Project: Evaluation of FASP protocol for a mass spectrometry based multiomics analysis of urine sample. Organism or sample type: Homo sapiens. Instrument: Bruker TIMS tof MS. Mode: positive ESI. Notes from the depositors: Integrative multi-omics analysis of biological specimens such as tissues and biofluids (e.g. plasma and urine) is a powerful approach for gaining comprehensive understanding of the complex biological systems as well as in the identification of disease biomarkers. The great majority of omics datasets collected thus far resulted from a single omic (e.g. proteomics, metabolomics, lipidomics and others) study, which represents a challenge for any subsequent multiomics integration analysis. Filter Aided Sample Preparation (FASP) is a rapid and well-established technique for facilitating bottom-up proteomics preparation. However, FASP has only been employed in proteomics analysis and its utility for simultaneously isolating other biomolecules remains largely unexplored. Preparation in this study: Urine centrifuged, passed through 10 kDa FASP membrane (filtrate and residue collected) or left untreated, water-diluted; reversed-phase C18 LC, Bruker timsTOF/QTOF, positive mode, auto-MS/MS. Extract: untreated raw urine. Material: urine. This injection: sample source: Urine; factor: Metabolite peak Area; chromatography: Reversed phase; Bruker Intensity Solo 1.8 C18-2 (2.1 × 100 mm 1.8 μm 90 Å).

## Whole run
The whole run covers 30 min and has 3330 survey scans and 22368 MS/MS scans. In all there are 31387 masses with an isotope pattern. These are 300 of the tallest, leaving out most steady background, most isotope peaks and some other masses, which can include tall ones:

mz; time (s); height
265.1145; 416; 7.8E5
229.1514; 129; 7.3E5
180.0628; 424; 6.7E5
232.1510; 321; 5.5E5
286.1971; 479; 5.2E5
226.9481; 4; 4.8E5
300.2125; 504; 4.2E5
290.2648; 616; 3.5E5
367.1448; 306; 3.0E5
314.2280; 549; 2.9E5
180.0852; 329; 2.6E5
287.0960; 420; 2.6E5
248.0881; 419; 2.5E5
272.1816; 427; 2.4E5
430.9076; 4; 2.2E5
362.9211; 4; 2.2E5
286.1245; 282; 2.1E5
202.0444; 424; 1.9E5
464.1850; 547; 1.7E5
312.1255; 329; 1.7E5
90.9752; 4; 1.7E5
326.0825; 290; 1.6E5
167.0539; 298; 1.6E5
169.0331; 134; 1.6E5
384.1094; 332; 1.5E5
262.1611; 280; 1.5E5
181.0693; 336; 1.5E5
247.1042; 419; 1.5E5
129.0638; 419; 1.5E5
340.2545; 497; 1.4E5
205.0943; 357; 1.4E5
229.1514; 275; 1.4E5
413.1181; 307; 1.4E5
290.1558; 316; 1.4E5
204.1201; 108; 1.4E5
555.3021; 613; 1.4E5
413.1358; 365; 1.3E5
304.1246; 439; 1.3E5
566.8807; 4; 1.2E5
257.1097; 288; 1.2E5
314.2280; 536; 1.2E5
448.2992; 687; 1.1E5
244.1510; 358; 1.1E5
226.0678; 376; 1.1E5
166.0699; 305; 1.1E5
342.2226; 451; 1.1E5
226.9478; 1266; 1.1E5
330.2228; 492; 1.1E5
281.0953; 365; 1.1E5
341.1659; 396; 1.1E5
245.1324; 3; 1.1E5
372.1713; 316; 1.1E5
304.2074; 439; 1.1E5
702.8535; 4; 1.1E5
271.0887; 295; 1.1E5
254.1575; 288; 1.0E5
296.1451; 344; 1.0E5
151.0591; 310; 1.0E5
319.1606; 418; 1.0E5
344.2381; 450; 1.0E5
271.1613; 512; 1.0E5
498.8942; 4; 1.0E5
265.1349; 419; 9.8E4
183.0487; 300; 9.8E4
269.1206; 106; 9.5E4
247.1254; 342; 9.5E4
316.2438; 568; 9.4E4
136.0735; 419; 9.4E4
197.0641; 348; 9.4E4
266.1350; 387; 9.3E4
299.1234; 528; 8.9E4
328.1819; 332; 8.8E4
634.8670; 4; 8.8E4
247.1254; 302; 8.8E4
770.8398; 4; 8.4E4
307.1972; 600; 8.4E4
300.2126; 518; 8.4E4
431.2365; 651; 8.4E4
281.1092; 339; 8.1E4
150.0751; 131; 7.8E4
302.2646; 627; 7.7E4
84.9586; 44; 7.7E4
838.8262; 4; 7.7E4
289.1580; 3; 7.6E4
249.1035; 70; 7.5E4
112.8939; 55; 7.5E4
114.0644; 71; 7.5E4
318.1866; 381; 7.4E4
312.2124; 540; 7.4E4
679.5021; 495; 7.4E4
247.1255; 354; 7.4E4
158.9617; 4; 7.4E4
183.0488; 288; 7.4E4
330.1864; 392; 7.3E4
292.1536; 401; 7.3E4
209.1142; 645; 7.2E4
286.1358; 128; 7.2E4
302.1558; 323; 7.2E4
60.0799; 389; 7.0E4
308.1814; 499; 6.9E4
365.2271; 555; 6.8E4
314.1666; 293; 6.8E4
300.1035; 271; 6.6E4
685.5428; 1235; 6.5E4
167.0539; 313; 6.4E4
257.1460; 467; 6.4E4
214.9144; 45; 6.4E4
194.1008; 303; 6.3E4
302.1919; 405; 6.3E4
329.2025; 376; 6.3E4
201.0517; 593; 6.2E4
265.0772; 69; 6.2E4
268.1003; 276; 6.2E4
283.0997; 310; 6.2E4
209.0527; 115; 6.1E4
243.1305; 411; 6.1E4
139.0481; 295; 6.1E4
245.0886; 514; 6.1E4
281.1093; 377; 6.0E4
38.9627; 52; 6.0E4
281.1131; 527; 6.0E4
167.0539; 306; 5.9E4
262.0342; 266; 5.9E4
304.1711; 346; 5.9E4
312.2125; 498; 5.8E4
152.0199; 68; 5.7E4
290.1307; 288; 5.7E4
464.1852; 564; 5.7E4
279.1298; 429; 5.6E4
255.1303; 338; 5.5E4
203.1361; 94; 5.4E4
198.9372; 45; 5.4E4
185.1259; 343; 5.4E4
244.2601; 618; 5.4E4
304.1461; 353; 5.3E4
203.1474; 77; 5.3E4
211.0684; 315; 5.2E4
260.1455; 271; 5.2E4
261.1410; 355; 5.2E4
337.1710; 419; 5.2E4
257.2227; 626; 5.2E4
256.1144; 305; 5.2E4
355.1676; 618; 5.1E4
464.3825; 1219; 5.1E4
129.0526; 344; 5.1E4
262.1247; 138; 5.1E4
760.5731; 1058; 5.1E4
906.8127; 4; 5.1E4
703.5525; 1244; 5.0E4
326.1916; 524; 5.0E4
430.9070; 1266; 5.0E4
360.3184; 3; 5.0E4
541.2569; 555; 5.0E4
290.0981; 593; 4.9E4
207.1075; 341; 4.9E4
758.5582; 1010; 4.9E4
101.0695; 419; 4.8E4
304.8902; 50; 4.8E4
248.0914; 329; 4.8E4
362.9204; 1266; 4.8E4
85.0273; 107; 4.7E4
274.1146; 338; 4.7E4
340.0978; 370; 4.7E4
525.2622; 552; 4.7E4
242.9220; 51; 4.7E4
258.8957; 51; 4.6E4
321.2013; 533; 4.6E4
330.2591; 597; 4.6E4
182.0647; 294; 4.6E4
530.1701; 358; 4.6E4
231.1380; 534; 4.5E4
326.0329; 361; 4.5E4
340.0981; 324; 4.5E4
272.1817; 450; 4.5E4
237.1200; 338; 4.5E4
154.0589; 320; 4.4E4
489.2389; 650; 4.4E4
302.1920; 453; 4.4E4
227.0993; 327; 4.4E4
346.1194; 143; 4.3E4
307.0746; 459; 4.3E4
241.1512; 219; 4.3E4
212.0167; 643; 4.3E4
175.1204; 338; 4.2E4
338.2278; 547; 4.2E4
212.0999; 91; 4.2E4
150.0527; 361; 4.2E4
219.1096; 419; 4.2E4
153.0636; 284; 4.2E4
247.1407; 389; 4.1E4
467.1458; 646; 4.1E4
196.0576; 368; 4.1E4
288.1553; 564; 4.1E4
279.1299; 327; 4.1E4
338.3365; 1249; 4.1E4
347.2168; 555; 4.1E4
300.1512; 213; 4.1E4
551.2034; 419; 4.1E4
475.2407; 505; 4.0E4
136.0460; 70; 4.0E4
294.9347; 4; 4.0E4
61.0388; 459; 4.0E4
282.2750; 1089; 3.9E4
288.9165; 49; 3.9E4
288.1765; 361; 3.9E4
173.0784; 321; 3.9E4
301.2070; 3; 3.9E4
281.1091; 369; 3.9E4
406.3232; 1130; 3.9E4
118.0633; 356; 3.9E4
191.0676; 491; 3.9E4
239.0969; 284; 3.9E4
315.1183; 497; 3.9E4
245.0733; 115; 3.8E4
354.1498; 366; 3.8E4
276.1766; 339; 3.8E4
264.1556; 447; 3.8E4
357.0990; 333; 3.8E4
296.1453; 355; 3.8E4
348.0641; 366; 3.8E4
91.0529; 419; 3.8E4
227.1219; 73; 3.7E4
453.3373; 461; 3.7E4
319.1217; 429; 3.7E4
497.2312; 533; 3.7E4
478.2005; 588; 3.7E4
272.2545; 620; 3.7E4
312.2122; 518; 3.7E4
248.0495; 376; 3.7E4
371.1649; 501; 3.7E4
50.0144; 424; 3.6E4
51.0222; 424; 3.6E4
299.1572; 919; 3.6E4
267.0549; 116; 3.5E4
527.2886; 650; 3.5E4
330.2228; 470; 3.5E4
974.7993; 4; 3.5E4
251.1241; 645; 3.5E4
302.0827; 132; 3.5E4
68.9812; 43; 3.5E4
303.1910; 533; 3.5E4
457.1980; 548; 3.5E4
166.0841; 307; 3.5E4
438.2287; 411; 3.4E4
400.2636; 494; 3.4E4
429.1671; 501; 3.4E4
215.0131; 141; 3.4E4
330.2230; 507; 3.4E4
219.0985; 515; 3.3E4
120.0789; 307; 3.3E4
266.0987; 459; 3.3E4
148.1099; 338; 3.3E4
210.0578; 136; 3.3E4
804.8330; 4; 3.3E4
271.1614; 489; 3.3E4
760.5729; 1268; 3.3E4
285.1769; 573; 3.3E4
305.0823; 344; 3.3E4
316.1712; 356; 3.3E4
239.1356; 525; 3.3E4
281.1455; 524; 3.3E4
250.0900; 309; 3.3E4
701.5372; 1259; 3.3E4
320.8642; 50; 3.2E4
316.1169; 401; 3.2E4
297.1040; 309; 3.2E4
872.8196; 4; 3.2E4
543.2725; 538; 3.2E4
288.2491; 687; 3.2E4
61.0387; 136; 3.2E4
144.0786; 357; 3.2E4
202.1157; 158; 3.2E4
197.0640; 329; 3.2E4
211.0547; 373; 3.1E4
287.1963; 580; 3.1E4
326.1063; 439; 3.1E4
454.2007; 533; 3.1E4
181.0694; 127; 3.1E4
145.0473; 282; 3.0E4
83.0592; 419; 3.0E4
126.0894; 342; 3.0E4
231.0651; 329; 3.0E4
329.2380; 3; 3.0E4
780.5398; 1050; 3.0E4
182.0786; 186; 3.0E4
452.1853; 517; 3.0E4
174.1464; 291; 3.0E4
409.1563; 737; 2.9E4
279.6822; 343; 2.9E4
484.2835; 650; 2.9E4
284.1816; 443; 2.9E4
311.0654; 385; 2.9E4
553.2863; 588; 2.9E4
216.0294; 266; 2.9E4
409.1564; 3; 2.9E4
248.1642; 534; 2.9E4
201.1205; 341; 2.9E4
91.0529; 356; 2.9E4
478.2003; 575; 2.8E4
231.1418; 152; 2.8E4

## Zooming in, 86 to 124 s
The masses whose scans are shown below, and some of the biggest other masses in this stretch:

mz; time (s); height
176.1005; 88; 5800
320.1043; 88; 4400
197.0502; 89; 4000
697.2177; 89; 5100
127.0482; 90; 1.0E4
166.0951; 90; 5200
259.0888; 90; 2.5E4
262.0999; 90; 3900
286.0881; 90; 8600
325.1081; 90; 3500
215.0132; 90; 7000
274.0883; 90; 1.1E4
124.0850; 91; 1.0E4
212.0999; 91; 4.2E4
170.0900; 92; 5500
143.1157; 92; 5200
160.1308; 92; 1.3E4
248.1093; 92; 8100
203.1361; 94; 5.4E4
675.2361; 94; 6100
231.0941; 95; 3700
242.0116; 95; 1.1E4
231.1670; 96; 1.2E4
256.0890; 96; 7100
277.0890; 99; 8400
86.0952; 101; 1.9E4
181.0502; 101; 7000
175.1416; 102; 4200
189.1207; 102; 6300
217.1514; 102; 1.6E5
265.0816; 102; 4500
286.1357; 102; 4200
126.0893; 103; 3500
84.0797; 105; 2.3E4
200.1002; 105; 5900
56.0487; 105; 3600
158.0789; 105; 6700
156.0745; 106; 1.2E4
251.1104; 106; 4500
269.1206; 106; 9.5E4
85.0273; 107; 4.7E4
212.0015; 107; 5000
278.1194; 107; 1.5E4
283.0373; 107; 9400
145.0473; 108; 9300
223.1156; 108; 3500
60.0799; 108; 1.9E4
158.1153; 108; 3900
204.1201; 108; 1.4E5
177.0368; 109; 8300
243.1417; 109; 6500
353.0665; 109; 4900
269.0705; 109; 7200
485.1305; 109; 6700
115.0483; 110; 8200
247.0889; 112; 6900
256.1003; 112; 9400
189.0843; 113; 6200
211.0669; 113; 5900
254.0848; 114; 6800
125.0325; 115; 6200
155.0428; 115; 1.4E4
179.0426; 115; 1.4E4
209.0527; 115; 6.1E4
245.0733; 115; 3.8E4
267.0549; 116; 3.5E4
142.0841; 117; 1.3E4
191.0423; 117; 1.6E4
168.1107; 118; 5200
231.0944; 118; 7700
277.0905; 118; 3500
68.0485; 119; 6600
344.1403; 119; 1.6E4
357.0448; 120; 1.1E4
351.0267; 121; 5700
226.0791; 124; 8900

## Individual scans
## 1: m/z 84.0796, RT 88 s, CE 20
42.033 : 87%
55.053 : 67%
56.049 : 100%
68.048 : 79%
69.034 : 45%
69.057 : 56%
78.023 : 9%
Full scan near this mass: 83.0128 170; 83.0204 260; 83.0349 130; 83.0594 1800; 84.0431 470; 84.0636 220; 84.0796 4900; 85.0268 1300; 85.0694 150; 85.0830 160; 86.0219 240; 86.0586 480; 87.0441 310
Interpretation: Best ion formula, uncertain: C5H10N+.
Peaks: 42.033 C2H4N+ | 55.053 C4H7+ | 56.049 C3H6N+ | 68.048 C4H6N+
Chance of each structure for C5H9N [M+H]+: 0.26 Pentanenitrile, CCCCC#N | 0.06 1,2,3,6-Tetrahydropyridine, C1=CCNCC1 | 0.04 1-Piperideine, C1=NCCCC1 | 0.04 Tetrahydropyridine, C1=CNCCC1 | 0.04 1,4-dimethyl-2H-azete, CC1=CCN1C | 0.56 not listed

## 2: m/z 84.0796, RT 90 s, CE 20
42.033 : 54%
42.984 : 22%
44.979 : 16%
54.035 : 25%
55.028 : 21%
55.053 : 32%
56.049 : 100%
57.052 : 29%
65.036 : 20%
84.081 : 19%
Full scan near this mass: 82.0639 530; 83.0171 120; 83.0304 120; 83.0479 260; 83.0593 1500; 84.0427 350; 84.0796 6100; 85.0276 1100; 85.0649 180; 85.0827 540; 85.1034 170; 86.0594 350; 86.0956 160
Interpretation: Best ion formula, uncertain: C5H10N+.
Peaks: 42.033 C2H4N+ | 54.035 C3H4N+ | 55.053 C4H7+ | 56.049 C3H6N+ | 84.081 C5H10N+ (precursor)
Chance of each structure for C5H9N [M+H]+: 0.22 Pentanenitrile, CCCCC#N | 0.08 2-Methylbutyronitrile, CCC(C)C#N | 0.08 1,2,3,6-Tetrahydropyridine, C1=CCNCC1 | 0.62 not listed

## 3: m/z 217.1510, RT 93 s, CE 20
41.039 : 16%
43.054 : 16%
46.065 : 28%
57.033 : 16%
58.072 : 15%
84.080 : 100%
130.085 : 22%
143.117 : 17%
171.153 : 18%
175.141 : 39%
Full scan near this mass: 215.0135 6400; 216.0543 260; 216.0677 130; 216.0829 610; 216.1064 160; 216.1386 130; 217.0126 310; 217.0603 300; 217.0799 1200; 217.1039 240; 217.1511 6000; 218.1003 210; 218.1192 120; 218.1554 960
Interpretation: [M+H]+ of C10H20N2O3; best candidate, uncertain: N2-acetyl,N6,N6-dimethyllysine, CC(=O)NC(CCCCN(C)C)C(=O)O. Likely class: Carboxylic acids and derivatives. This scan alone may not settle the call.
Peaks: 41.039 C3H5+ | 43.054 C3H7+ | 46.065 C2H8N+ | 57.033 C3H5O+ | 84.080 C5H10N+ | 130.085 C6H12NO2+ | 143.117 C7H15N2O+
Chance of each structure for C10H20N2O3 [M+H]+: 0.66 N2-acetyl,N6,N6-dimethyllysine, CC(=O)NC(CCCCN(C)C)C(=O)O | 0.34 not listed

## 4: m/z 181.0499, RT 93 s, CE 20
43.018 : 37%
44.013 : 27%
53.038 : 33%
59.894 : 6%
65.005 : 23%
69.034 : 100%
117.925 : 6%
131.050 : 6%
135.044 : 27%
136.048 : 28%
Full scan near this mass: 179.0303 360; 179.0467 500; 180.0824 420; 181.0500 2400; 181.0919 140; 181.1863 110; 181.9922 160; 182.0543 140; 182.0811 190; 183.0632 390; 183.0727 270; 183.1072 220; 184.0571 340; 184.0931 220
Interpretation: Best ion formula, uncertain: C6H13O4S+. This scan alone may not settle the call.
Peaks: 43.018 C2H3O+ | 53.038 C4H5+ | 65.005 CH5OS+ | 69.034 C4H5O+

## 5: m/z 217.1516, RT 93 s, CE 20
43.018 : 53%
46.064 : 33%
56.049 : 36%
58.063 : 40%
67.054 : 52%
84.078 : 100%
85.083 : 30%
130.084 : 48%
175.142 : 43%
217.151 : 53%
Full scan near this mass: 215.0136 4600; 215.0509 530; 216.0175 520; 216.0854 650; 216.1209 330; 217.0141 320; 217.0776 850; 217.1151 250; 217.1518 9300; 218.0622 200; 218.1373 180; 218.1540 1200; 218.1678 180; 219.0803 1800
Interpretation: Mass differences fit C2H2O to 175.142. Small ions: 58.063 C3H8N+, 46.064 C2H8N+. No formula scored well. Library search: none.

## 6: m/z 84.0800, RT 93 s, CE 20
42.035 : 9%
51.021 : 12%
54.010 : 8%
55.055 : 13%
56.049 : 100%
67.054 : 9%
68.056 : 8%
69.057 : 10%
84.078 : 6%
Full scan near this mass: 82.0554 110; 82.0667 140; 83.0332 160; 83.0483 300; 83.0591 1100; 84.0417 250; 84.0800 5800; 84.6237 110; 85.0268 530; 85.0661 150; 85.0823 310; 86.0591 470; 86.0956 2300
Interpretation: Ion formula C5H10N+; adduct and structure open. May be an in-source fragment.
Peaks: 42.035 C2H4N+ | 55.055 C4H7+ | 56.049 C3H6N+ | 67.054 C5H7+

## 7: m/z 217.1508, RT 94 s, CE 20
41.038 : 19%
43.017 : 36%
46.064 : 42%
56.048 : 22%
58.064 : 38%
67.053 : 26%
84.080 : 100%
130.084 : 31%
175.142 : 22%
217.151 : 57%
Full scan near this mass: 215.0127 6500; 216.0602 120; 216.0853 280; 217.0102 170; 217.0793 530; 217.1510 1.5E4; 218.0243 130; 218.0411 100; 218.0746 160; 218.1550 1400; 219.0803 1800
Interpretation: [M+H]+ of C10H20N2O3; best candidate, uncertain: N2-acetyl,N6,N6-dimethyllysine, CC(=O)NC(CCCCN(C)C)C(=O)O. Likely class: Carboxylic acids and derivatives.
Peaks: 41.038 C3H5+ | 43.017 C2H3O+ | 46.064 C2H8N+ | 56.048 C3H6N+ | 58.064 C3H8N+ | 67.053 C5H7+ | 84.080 C5H10N+ | 130.084 C6H12NO2+ | 175.142 C8H19N2O2+
Chance of each structure for C10H20N2O3 [M+H]+: 0.69 N2-acetyl,N6,N6-dimethyllysine, CC(=O)NC(CCCCN(C)C)C(=O)O | 0.31 not listed

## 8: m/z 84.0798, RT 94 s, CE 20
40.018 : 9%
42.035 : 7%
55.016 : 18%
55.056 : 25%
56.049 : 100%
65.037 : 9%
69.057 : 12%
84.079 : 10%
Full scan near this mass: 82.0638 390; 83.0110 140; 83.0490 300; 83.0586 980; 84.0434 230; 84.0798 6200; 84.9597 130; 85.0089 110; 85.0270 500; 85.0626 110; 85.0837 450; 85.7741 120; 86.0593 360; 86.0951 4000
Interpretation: Elutes with scan 7, which has this ion among its fragments, so it may be a piece broken off in the ion source. From this scan alone: Ion formula C5H10N+; adduct and structure open. May be an in-source fragment.
Peaks: 40.018 C2H2N+ | 42.035 C2H4N+ | 56.049 C3H6N+ | 84.079 C5H10N+ (precursor)

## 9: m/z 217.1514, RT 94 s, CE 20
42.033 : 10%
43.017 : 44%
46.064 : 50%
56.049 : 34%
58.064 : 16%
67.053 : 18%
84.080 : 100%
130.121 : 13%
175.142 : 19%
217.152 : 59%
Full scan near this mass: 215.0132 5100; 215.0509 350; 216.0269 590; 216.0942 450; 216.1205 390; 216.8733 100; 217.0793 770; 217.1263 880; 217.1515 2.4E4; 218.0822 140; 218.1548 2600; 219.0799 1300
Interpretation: [M+H]+ of C10H20N2O3; best candidate, uncertain: N2-acetyl,N6,N6-dimethyllysine, CC(=O)NC(CCCCN(C)C)C(=O)O. Likely class: Carboxylic acids and derivatives.
Peaks: 42.033 C2H4N+ | 43.017 C2H3O+ | 46.064 C2H8N+ | 56.049 C3H6N+ | 58.064 C3H8N+ | 67.053 C5H7+ | 84.080 C5H10N+ | 130.121 C7H16NO+ | 175.142 C8H19N2O2+ | 217.152 C10H21N2O3+ (precursor)
Chance of each structure for C10H20N2O3 [M+H]+: 0.70 N2-acetyl,N6,N6-dimethyllysine, CC(=O)NC(CCCCN(C)C)C(=O)O | 0.30 not listed

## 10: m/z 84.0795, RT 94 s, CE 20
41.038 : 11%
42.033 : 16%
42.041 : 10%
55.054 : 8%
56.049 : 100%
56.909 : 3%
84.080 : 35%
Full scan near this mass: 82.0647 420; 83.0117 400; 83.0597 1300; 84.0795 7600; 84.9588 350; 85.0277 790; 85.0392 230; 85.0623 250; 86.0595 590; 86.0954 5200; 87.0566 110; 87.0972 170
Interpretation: Appears at about the same time as scan 7, which has this ion among its fragments, so it may be a piece broken off in the ion source. Without that clue: Likely formula C5H9N ([M+H]+, ion C5H10N+).
Peaks: 41.038 C3H5+ | 42.033 C2H4N+ | 55.054 C4H7+ | 56.049 C3H6N+ | 84.080 C5H10N+ (precursor)
Chance of each structure for C5H9N [M+H]+: 0.19 Pentanenitrile, CCCCC#N | 0.05 2-ethyl-3-methyl-2H-azirine, CCC1N=C1C | 0.05 2-Methylbutyronitrile, CCC(C)C#N | 0.71 not listed

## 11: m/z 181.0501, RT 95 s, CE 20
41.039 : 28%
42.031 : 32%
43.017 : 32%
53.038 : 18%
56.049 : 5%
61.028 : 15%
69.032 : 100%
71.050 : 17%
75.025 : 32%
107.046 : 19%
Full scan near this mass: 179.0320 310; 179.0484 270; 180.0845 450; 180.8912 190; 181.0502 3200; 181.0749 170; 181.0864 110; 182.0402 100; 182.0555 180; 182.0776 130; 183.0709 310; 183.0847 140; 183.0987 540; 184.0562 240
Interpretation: Best ion formula, uncertain: C6H13O4S+. This scan alone may not settle the call.
Peaks: 41.039 C3H5+ | 43.017 C2H3O+ | 53.038 C4H5+ | 61.028 C2H5O2+ | 69.032 C4H5O+ | 71.050 C4H7O+ | 75.025 C3H7S+

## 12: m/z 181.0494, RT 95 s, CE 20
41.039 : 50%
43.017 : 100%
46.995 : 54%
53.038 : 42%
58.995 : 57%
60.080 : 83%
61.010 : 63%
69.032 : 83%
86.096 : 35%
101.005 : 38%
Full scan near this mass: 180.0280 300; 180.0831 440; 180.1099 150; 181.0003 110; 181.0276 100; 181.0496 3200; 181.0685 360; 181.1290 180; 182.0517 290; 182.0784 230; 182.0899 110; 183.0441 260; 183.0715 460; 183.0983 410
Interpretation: Small ions: 43.017 C2H3O+, 41.039 C3H5+. No formula scored well. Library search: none.

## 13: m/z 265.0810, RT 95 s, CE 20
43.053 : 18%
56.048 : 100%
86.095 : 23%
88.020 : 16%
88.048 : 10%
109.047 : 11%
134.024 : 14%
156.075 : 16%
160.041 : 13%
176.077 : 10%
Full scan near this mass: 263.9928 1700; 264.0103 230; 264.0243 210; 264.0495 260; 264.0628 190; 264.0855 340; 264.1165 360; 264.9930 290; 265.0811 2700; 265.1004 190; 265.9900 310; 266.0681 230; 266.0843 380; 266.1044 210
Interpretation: Small ions: 86.095 C5H12N+, 56.048 C3H6N+, 43.053 C3H7+. No formula scored well. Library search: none.

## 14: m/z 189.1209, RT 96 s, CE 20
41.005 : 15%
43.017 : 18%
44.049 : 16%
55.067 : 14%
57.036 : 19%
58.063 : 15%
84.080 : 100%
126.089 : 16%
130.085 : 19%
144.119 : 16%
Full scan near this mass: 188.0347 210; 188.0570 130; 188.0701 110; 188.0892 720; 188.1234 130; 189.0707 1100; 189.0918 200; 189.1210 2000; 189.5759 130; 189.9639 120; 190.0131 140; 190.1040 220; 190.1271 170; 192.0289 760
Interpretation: Likely formula C8H16N2O3 ([M+H]+, ion C8H17N2O3+). Likely class: Carboxylic acids and derivatives.
Peaks: 43.017 C2H3O+ | 44.049 C2H6N+ | 58.063 C3H8N+ | 84.080 C5H10N+ | 126.089 C7H12NO+ | 130.085 C6H12NO2+
Chance of each structure for C8H16N2O3 [M+H]+: 0.43 N-alpha-acetyllysine, CC(=O)NC(CCCCN)C(=O)O | 0.57 not listed

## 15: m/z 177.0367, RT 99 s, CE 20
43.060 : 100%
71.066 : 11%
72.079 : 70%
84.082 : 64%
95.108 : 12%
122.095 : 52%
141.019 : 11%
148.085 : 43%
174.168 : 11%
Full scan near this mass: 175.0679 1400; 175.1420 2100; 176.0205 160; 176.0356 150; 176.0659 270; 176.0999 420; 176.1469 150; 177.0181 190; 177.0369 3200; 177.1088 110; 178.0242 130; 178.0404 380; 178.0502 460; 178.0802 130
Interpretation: No formula scored well. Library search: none.

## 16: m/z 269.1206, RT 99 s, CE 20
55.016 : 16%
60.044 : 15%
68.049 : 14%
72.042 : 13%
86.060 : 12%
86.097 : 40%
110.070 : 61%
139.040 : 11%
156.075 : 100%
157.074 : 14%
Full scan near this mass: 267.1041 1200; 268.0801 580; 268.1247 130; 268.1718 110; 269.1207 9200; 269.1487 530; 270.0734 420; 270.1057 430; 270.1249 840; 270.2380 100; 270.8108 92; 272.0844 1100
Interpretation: [M+H]+ of C11H16N4O4; best candidate, uncertain: N-Acetyl-L-carnosine, CC(=O)NCCC(=O)NC(Cc1cnc[nH]1)C(=O)O. Likely class: Peptidomimetics.
Peaks: 55.016 C3H3O+ | 60.044 C2H6NO+ | 68.049 C4H6N+ | 86.060 C4H8NO+ | 86.097 C5H12N+ | 110.070 C5H8N3+ | 156.075 C6H10N3O2+ | 157.074 C10H9N2+
Chance of each structure for C11H16N4O4 [M+H]+: 0.57 N-Acetyl-L-carnosine, CC(=O)NCCC(=O)NC(Cc1cnc[nH]1)C(=O)O | 0.43 not listed

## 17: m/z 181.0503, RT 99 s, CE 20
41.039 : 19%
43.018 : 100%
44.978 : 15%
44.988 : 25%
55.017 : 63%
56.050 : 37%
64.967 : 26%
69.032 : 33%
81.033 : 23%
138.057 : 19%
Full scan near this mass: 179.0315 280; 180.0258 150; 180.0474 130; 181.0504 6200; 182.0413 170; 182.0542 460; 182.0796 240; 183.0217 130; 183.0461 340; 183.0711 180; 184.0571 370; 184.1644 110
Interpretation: Small ions: 55.017 C3H3O+, 43.018 C2H3O+, 41.039 C3H5+. No formula scored well. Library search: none.

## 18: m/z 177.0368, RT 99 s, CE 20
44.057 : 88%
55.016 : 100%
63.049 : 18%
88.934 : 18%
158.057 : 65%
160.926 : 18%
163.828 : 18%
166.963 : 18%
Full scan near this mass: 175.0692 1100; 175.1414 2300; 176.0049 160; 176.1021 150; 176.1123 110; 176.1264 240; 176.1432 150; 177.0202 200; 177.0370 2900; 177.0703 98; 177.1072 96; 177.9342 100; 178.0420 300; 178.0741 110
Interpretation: Ion formula C6H9O6+; adduct and structure open. This scan alone may not settle the call. Much of the strong signal is not assigned to this ion.

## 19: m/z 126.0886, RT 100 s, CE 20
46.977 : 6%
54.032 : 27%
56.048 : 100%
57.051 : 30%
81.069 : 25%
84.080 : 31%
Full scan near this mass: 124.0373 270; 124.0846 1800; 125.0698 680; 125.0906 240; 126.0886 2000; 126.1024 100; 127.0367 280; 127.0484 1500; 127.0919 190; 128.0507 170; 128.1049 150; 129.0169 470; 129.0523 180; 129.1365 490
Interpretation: Small ions: 84.080 C5H10N+, 56.048 C3H6N+, 54.032 C3H4N+. No formula scored well. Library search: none.

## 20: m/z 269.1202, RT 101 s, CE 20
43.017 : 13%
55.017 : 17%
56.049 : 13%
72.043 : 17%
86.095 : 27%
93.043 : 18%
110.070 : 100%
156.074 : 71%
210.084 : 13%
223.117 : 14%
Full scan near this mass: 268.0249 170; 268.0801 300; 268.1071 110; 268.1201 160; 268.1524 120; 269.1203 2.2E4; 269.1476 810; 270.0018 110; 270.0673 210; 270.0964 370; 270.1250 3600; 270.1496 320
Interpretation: [M+H]+ of C11H16N4O4; best candidate, uncertain: N-Acetyl-L-carnosine, CC(=O)NCCC(=O)NC(Cc1cnc[nH]1)C(=O)O. Likely class: Peptidomimetics.
Peaks: 43.017 C2H3O+ | 55.017 C3H3O+ | 56.049 C3H6N+ | 72.043 C3H6NO+ | 86.095 C5H12N+ | 93.043 C5H5N2+ | 110.070 C5H8N3+ | 210.084 C9H12N3O3+ | 223.117 C10H15N4O2+
Chance of each structure for C11H16N4O4 [M+H]+: 0.59 N-Acetyl-L-carnosine, CC(=O)NCCC(=O)NC(Cc1cnc[nH]1)C(=O)O | 0.41 not listed

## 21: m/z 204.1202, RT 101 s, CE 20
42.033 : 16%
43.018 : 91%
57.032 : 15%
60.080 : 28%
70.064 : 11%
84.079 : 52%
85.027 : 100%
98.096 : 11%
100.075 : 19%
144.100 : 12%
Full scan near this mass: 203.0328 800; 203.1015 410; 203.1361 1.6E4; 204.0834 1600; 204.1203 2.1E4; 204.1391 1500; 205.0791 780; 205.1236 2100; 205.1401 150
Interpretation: Ion formula C9H18NO4+; adduct and structure open.
Peaks: 42.033 C2H4N+ | 43.018 C2H3O+ | 57.032 C3H5O+ | 60.080 C3H10N+ | 70.064 C4H8N+ | 84.079 C5H10N+ | 85.027 C4H5O2+ | 98.096 C6H12N+ | 100.075 C5H10NO+ | 144.100 C7H14NO2+

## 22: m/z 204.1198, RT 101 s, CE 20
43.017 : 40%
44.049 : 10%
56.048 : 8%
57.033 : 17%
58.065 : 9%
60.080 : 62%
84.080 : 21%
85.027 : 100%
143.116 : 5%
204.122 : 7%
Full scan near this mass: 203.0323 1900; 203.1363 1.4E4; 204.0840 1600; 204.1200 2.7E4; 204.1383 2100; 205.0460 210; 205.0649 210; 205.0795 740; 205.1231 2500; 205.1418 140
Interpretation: Ion formula C9H18NO4+; adduct and structure open. Likely class: Fatty Acyls.
Peaks: 43.017 C2H3O+ | 44.049 C2H6N+ | 56.048 C3H6N+ | 57.033 C3H5O+ | 58.065 C3H8N+ | 60.080 C3H10N+ | 84.080 C5H10N+ | 85.027 C4H5O2+ | 204.122 C9H18NO4+ (precursor)

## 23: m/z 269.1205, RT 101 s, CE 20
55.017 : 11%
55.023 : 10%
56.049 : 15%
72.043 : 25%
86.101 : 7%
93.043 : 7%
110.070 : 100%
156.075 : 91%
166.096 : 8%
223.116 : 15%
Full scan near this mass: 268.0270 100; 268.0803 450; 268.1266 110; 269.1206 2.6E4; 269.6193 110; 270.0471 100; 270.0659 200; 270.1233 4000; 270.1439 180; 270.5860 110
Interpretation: [M+H]+ of C11H16N4O4; best candidate, uncertain: N-Acetyl-L-carnosine, CC(=O)NCCC(=O)NC(Cc1cnc[nH]1)C(=O)O. Likely class: Peptidomimetics.
Peaks: 55.017 C3H3O+ | 56.049 C3H6N+ | 72.043 C3H6NO+ | 93.043 C5H5N2+ | 110.070 C5H8N3+ | 156.075 C6H10N3O2+ | 166.096 C8H12N3O+ | 223.116 C10H15N4O2+
Chance of each structure for C11H16N4O4 [M+H]+: 0.58 N-Acetyl-L-carnosine, CC(=O)NCCC(=O)NC(Cc1cnc[nH]1)C(=O)O | 0.42 not listed

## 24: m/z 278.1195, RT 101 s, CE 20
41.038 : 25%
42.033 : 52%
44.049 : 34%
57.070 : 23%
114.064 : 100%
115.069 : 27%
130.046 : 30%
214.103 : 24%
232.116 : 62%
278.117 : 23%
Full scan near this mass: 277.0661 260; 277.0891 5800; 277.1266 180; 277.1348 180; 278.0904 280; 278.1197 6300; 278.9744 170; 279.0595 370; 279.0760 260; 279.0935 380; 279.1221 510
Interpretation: Likely formula C11H19NO7 ([M+H]+, ion C11H20NO7+). Likely class: Carboxylic acids and derivatives. This scan alone may not settle the call.
Peaks: 41.038 C3H5+ | 42.033 C2H4N+ | 44.049 C2H6N+ | 57.070 C4H9+ | 232.116 C10H18NO5+

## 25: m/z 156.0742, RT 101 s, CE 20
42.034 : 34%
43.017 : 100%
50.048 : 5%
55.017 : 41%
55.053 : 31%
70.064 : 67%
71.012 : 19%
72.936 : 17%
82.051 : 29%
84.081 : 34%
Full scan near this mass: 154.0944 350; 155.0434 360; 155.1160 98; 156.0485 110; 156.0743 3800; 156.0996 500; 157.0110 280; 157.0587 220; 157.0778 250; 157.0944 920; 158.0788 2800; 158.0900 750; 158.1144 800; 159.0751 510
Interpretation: Elutes with scan 16, which has this ion among its fragments, so it may be a piece formed before the scan. Without that clue: Likely formula C6H9N3O2 ([M+H]+, ion C6H10N3O2+). This scan alone may not settle the call.
Peaks: 42.034 C2H4N+ | 43.017 C2H3O+ | 55.017 C3H3O+ | 55.053 C4H7+ | 70.064 C4H8N+ | 71.012 C3H3O2+ | 84.081 C5H10N+
Chance of each structure for C6H9N3O2 [M+H]+: 0.44 histidine, NC(Cc1c[nH]cn1)C(=O)O | 0.04 medazomide, CN1N=C(C(N)=O)CCC1=O | 0.03 4-azido-6,8-dioxabicyclo[3.2.1]octane, [N-]=[N+]=NC1CCC2COC1O2 | 0.49 not listed

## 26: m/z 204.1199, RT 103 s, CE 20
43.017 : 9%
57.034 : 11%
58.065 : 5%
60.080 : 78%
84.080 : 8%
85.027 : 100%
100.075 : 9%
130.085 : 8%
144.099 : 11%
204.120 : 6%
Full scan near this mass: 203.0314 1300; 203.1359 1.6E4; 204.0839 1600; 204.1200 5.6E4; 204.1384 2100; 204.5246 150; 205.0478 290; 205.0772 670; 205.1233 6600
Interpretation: Ion formula C9H18NO4+; adduct and structure open. Likely class: Fatty Acyls.
Peaks: 43.017 C2H3O+ | 57.034 C3H5O+ | 58.065 C3H8N+ | 60.080 C3H10N+ | 84.080 C5H10N+ | 85.027 C4H5O2+ | 100.075 C5H10NO+ | 130.085 C6H12NO2+ | 204.120 C9H18NO4+ (precursor)

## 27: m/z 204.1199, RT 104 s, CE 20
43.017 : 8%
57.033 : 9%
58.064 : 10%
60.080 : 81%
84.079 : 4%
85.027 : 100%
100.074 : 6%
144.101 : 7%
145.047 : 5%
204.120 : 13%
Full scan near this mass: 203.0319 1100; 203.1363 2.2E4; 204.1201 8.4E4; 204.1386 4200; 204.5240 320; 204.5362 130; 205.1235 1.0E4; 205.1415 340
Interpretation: Ion formula C9H18NO4+; adduct and structure open. Likely class: Fatty Acyls.
Peaks: 43.017 C2H3O+ | 57.033 C3H5O+ | 58.064 C3H8N+ | 60.080 C3H10N+ | 84.079 C5H10N+ | 85.027 C4H5O2+ | 100.074 C5H10NO+ | 144.101 C7H14NO2+ | 145.047 C6H9O4+ | 204.120 C9H18NO4+ (precursor)

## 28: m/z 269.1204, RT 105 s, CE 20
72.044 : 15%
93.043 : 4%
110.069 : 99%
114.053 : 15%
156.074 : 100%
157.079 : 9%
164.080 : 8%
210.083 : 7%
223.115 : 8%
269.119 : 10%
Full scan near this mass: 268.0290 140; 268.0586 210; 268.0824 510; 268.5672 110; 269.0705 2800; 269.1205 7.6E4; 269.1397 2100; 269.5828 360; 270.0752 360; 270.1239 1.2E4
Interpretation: [M+H]+ of C11H16N4O4: N-Acetyl-L-carnosine, CC(=O)NCCC(=O)NC(Cc1cnc[nH]1)C(=O)O.
Peaks: 72.044 C3H6NO+ | 110.069 C5H8N3+ histidine immonium | 114.053 C5H8NO2+ | 156.074 C6H10N3O2+ | 164.080 C8H10N3O+
Chance of each structure for C11H16N4O4 [M+H]+: 0.90 N-Acetyl-L-carnosine, CC(=O)NCCC(=O)NC(Cc1cnc[nH]1)C(=O)O | 0.10 not listed

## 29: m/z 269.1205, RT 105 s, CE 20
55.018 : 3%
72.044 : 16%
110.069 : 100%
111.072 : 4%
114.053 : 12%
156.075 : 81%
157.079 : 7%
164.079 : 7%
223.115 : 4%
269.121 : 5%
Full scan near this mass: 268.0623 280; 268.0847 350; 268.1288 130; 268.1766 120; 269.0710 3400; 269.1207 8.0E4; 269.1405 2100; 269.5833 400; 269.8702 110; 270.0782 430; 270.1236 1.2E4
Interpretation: [M+H]+ of C11H16N4O4: N-Acetyl-L-carnosine, CC(=O)NCCC(=O)NC(Cc1cnc[nH]1)C(=O)O.
Peaks: 72.044 C3H6NO+ | 110.069 C5H8N3+ histidine immonium | 114.053 C5H8NO2+ | 156.075 C6H10N3O2+ | 164.079 C8H10N3O+ | 269.121 C11H17N4O4+ (precursor)
Chance of each structure for C11H16N4O4 [M+H]+: 0.91 N-Acetyl-L-carnosine, CC(=O)NCCC(=O)NC(Cc1cnc[nH]1)C(=O)O | 0.09 not listed

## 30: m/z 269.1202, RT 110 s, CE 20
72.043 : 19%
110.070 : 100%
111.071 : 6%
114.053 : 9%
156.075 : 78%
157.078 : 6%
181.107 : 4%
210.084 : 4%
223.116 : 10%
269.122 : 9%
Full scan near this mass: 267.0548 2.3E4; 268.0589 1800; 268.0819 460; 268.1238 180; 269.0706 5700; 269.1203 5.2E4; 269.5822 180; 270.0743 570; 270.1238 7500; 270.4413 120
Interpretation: Likely N-Acetyl-L-carnosine, CC(=O)NCCC(=O)NC(Cc1cnc[nH]1)C(=O)O (C11H16N4O4, [M+H]+).
Peaks: 72.043 C3H6NO+ | 110.070 C5H8N3+ histidine immonium | 114.053 C5H8NO2+ | 156.075 C6H10N3O2+ | 223.116 C10H15N4O2+ | 269.122 C11H17N4O4+ (precursor)
Chance of each structure for C11H16N4O4 [M+H]+: 0.90 N-Acetyl-L-carnosine, CC(=O)NCCC(=O)NC(Cc1cnc[nH]1)C(=O)O | 0.10 not listed

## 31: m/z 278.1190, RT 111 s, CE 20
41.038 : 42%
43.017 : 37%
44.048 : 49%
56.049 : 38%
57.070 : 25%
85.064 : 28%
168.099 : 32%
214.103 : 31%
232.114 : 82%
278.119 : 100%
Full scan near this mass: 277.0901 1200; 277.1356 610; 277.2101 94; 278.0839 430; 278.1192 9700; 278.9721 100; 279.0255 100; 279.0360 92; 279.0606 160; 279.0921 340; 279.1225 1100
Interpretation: Likely formula C11H19NO7 ([M+H]+, ion C11H20NO7+). Likely class: Carboxylic acids and derivatives. This scan alone may not settle the call.
Peaks: 41.038 C3H5+ | 43.017 C2H3O+ | 44.048 C2H6N+ | 56.049 C3H6N+ | 57.070 C4H9+ | 85.064 C5H9O+ | 232.114 C10H18NO5+

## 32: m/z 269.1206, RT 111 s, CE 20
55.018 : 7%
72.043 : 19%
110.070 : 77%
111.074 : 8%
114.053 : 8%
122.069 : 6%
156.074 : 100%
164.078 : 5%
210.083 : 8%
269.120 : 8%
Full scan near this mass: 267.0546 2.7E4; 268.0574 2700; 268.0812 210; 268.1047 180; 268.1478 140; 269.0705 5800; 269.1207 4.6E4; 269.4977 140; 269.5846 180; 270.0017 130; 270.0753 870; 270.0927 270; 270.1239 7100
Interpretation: Likely N-Acetyl-L-carnosine, CC(=O)NCCC(=O)NC(Cc1cnc[nH]1)C(=O)O (C11H16N4O4, [M+H]+).
Peaks: 55.018 C3H3O+ | 72.043 C3H6NO+ | 110.070 C5H8N3+ histidine immonium | 122.069 C6H8N3+ | 156.074 C6H10N3O2+ | 269.120 C11H17N4O4+ (precursor)
Chance of each structure for C11H16N4O4 [M+H]+: 0.88 N-Acetyl-L-carnosine, CC(=O)NCCC(=O)NC(Cc1cnc[nH]1)C(=O)O | 0.12 not listed

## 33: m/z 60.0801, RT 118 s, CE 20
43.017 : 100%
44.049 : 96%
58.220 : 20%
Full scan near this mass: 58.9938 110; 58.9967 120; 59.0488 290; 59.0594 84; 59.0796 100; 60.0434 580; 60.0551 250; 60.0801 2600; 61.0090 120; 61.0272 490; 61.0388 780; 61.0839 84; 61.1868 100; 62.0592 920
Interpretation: This mass peaks at the same time as that of scan 21, whose fragments include this mass, so it may be a piece broken off in the ion source. Going by this scan only: Ion formula C3H10N+; adduct and structure open. May be an in-source fragment. Much of the strong signal is not assigned to this ion.

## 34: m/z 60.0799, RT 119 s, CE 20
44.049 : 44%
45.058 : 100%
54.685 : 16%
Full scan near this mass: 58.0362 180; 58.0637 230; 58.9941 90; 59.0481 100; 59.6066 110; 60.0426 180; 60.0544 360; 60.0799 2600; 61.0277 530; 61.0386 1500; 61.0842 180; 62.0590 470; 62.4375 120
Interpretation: This mass peaks at the same time as that of scan 21, which has this ion among its fragments, so it may be a piece formed before the scan. From this scan alone: Ion formula C3H10N+; adduct and structure open. May be an in-source fragment.
Peaks: 44.049 C2H6N+

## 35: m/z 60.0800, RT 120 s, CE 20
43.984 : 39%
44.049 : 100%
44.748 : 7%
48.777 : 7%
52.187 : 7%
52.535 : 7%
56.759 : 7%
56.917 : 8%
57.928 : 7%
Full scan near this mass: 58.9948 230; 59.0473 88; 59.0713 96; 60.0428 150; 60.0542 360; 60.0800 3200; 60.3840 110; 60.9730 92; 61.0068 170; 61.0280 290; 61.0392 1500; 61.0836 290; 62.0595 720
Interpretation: This mass peaks at the same time as that of scan 21, whose fragments include this mass, so it may be a piece formed before the scan. Without that clue: Best ion formula, uncertain: C3H10N+.
Peaks: 44.049 C2H6N+

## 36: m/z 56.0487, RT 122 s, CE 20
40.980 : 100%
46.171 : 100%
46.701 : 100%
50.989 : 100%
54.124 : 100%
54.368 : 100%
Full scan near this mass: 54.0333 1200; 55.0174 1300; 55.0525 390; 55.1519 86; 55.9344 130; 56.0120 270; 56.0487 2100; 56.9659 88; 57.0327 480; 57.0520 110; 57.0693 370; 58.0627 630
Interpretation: Ion formula C3H6N+; adduct and structure open. May be an in-source fragment. Much of the strong signal is not assigned to this ion.

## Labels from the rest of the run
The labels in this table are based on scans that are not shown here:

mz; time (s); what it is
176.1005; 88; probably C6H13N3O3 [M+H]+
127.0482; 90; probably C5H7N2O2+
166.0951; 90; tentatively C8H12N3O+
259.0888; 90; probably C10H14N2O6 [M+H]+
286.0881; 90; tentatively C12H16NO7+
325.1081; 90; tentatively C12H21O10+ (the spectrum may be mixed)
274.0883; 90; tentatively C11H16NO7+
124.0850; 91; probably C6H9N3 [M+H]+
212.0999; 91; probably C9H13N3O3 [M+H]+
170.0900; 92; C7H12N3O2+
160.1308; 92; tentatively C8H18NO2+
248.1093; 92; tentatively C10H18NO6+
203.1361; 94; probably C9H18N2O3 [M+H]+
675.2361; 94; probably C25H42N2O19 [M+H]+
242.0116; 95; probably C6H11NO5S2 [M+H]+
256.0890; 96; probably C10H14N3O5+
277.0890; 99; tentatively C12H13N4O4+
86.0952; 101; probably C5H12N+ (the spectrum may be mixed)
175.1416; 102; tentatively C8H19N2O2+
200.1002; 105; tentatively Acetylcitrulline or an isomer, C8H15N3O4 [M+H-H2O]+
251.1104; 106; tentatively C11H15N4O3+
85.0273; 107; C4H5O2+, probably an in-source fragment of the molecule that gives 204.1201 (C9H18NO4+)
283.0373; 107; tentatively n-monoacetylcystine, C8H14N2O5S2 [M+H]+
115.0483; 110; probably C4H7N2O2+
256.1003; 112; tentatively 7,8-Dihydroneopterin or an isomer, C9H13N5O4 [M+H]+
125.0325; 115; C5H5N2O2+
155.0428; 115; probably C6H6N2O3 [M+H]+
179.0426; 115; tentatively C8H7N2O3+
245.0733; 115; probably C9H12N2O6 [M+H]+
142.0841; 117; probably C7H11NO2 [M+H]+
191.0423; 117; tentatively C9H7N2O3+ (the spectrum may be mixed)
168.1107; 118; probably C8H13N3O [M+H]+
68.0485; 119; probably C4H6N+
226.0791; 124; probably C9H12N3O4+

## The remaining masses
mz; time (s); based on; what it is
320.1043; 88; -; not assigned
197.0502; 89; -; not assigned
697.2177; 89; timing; probably [M+Na]+ of the molecule that gives 675.2361 (C25H42N2O19)
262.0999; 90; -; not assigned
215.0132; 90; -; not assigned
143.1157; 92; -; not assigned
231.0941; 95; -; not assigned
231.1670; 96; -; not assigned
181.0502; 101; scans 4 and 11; tentatively C6H13O4S+
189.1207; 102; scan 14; probably C8H16N2O3 [M+H]+
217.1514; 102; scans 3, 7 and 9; tentatively N2-acetyl,N6,N6-dimethyllysine, C10H20N2O3 [M+H]+
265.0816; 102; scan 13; not assigned
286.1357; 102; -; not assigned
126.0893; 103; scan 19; not assigned
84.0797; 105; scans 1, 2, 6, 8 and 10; probably C5H9N [M+H]+
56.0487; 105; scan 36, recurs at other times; probably C3H6N+ (the spectrum may be mixed) (perhaps background, or a peak's tail)
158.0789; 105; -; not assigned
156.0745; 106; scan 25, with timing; C6H10N3O2+, probably an in-source fragment of the molecule that gives 269.1206 (N-Acetyl-L-carnosine)
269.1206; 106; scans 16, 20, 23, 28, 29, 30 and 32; N-Acetyl-L-carnosine, C11H16N4O4 [M+H]+
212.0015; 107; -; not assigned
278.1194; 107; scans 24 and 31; probably C11H19NO7 [M+H]+
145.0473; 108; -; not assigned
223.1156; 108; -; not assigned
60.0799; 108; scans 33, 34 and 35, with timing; C3H10N+, probably an in-source fragment of the molecule that gives 204.1201 (C9H18NO4+)
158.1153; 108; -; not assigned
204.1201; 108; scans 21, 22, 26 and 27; C9H18NO4+
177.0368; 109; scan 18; probably C6H9O6+ (the spectrum may be mixed)
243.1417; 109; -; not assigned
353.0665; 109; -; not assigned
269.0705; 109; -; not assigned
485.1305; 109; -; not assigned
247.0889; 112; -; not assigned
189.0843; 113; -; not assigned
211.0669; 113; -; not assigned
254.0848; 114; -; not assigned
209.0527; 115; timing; probably [M+H-2H2O]+ of the molecule that gives 245.0733 (C9H12N2O6)
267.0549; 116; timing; probably [M+Na]+ of the molecule that gives 245.0733 (C9H12N2O6)
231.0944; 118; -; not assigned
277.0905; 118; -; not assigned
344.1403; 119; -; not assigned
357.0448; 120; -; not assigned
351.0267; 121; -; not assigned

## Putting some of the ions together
- At 94 s, 2 masses probably come from one molecule, C25H42N2O19: 675.2361 [M+H]+ and 697.2177 [M+Na]+.
- At 106 s, 2 masses probably come from one molecule, N-Acetyl-L-carnosine (C11H16N4O4): 269.1206 [M+H]+ and 156.0745 fragment.
- At 115 s, 3 masses probably come from one molecule, C9H12N2O6: 245.0733 [M+H]+, 267.0549 [M+Na]+ and 209.0527 [M+H-2H2O]+.